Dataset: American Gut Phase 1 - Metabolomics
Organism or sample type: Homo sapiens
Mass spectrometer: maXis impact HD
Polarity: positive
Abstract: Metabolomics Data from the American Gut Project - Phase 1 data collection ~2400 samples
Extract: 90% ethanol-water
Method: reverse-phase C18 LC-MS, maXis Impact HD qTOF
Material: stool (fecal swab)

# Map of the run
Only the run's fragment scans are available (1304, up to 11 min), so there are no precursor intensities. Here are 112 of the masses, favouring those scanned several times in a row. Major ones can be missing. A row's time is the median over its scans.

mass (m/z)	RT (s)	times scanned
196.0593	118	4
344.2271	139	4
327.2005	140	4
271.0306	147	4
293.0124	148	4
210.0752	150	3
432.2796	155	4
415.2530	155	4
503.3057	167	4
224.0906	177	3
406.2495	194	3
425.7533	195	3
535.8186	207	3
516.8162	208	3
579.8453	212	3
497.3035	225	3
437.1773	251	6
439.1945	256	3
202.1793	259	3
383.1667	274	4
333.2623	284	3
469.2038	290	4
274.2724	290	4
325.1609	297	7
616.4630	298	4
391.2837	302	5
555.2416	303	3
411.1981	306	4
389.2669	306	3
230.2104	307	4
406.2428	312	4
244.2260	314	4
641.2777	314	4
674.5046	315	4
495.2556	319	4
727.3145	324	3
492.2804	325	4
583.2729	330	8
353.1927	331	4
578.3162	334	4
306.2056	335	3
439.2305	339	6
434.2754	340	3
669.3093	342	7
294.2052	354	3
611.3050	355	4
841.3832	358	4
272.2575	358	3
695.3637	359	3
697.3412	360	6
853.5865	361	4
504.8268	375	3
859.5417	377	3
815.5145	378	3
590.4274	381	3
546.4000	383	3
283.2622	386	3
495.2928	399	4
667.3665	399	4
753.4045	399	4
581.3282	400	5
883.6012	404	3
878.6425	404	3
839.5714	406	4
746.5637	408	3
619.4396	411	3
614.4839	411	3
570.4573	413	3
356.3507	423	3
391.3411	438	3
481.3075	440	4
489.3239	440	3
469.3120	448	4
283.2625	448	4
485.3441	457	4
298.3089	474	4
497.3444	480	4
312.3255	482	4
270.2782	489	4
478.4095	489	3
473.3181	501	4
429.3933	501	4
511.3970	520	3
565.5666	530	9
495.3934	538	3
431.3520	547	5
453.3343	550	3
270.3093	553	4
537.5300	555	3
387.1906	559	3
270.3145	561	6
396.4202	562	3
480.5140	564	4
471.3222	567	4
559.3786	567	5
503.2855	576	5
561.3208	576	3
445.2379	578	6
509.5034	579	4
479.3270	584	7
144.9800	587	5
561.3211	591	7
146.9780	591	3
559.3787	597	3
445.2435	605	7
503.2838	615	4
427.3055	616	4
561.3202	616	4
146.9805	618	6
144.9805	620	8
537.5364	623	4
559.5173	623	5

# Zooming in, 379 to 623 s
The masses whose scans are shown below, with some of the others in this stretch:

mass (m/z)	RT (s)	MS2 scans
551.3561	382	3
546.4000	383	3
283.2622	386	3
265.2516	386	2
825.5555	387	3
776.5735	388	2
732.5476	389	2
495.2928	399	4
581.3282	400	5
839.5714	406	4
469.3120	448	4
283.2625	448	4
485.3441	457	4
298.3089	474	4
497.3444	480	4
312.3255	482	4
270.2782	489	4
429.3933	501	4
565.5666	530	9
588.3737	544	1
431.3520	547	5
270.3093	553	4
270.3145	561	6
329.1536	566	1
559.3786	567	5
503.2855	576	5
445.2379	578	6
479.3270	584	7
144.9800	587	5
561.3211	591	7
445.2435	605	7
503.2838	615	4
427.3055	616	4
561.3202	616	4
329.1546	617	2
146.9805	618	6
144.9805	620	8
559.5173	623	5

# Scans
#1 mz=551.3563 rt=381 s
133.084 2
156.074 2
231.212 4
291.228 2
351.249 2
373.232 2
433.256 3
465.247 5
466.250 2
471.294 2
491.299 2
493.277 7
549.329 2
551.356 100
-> Ion formula probably C29H52NaO8+. This ion alone may not settle the call.

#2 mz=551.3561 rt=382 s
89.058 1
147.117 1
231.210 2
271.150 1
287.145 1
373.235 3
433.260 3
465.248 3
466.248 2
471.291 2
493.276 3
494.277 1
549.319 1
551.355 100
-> Ion formula probably C31H51O8+. This scan alone may not settle the call.

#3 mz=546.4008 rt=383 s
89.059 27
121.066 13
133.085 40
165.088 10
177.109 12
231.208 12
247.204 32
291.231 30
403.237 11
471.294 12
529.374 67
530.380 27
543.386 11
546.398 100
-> Precursor loses NH3 to 529.374. Peaks explained: 529.374 C29H53O8+, 291.231 C19H31O2+, 247.204 C17H27O+. Likely formula C29H52O8 ([M+NH4]+, ion C29H56NO8+).
Candidates for C29H52O8 [M+NH4]+, with the chance of each:
  CCCCCCC(C)(C)c1ccc(OCCOCCOCCOCCOCCOCCOCCO)cc1 (0.21)
  CCCCCCCCCc1ccc(OCCOCCOCCOCCOCCOCCOCCO)cc1 (0.12)
  not listed (0.67)

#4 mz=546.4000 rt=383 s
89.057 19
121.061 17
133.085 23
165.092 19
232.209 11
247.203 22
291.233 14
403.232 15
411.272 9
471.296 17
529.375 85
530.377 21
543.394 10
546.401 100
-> Precursor loses NH3 to 529.375. The ion is C29H56NO8+. This scan alone may not settle the call.

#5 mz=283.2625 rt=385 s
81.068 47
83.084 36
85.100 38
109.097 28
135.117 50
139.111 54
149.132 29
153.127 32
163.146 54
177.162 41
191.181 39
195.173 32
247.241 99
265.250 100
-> Precursor loses H2O to 265.250, 2 H2O to 247.241. The ion is C18H35O2+. This scan alone may not settle the call.

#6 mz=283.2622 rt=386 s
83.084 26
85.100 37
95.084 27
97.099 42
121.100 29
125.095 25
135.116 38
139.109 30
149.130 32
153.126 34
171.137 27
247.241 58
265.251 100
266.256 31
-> Precursor loses H2O to 265.251, 2 H2O to 247.241. The ion is C18H35O2+. This scan alone may not settle the call.

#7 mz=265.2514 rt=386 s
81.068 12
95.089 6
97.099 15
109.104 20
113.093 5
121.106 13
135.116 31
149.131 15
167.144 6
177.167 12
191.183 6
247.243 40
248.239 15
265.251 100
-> The ion is C18H33O+. This scan alone may not settle the call.

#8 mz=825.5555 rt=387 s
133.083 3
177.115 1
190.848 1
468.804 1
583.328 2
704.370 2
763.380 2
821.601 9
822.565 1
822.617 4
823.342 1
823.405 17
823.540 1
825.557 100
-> Ion formula probably C40H82NaO15+. This ion alone may not settle the call.

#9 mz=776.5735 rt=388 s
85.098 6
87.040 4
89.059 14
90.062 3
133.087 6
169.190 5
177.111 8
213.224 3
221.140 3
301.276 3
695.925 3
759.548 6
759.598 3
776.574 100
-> Precursor loses NH3 to 759.548. Fragment formulas: 759.548 C38H79O14+, 177.111 C8H17O4+, 89.059 C4H9O2+. Ion formula probably C38H82NO14+.

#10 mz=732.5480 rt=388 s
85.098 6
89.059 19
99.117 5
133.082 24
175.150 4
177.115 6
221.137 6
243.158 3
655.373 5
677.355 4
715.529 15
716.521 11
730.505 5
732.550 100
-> Ion formula probably C36H78NO13+. This scan alone may not settle the call.

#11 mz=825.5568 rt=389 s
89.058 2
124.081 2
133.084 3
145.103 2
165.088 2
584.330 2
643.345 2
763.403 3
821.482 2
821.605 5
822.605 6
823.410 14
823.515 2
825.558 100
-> Ion formula probably C40H82NaO15+. This ion alone may not settle the call.

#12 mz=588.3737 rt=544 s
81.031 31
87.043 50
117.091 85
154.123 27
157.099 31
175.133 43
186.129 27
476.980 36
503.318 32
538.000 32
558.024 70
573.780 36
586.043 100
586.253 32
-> By mass alone: 154.123 C9H16NO+, 117.091 C6H13O2+. No formula scored well. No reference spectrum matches.

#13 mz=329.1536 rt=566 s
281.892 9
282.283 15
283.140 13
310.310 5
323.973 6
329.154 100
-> Ion formula probably C15H25N2O4S+.

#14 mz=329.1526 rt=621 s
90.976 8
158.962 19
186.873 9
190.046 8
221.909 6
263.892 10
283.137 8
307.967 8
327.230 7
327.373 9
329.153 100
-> [M+H]+ of C15H24N2O4S; best candidate, uncertain: tiapride, CCN(CC)CCNC(=O)c1cc(S(C)(=O)=O)ccc1OC.

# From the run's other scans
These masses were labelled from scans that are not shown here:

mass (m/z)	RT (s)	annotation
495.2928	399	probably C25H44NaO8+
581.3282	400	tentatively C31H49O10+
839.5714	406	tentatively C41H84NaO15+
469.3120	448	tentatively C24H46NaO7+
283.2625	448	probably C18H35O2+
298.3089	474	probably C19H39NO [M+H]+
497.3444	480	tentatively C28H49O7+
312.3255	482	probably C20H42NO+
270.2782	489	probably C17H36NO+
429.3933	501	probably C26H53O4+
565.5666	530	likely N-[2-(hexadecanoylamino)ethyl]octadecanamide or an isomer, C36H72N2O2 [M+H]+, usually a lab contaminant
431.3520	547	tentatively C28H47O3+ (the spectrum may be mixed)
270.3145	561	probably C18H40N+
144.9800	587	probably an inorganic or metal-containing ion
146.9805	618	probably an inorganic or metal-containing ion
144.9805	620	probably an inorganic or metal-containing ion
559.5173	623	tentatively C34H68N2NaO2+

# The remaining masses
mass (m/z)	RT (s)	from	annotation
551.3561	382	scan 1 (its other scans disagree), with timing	probably [M+Na]+ of the molecule that gives 546.4000 (C29H52O8), in a PEG-type series, so probably a contaminant
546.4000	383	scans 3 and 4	probably C29H52O8 [M+NH4]+, in a PEG-type series, so probably a contaminant
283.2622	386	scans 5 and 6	probably C18H35O2+
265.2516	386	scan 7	probably C18H33O+
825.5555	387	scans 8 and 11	tentatively C40H82NaO15+
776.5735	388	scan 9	tentatively C38H82NO14+, in a PEG-type series, so probably a contaminant
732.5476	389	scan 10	tentatively C36H78NO13+, in a PEG-type series, so probably a contaminant
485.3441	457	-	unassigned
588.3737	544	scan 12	unassigned
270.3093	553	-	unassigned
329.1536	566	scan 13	tentatively C15H25N2O4S+
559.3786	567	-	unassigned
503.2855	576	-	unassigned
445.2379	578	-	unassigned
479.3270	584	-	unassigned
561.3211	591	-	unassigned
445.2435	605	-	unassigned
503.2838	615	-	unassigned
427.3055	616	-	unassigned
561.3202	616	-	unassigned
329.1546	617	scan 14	tentatively tiapride, C15H24N2O4S [M+H]+

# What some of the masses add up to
- At 383 s, 2 masses probably come from one molecule, C29H52O8, in a PEG-type series, so probably a contaminant: 546.4000 [M+NH4]+ and 551.3561 [M+Na]+.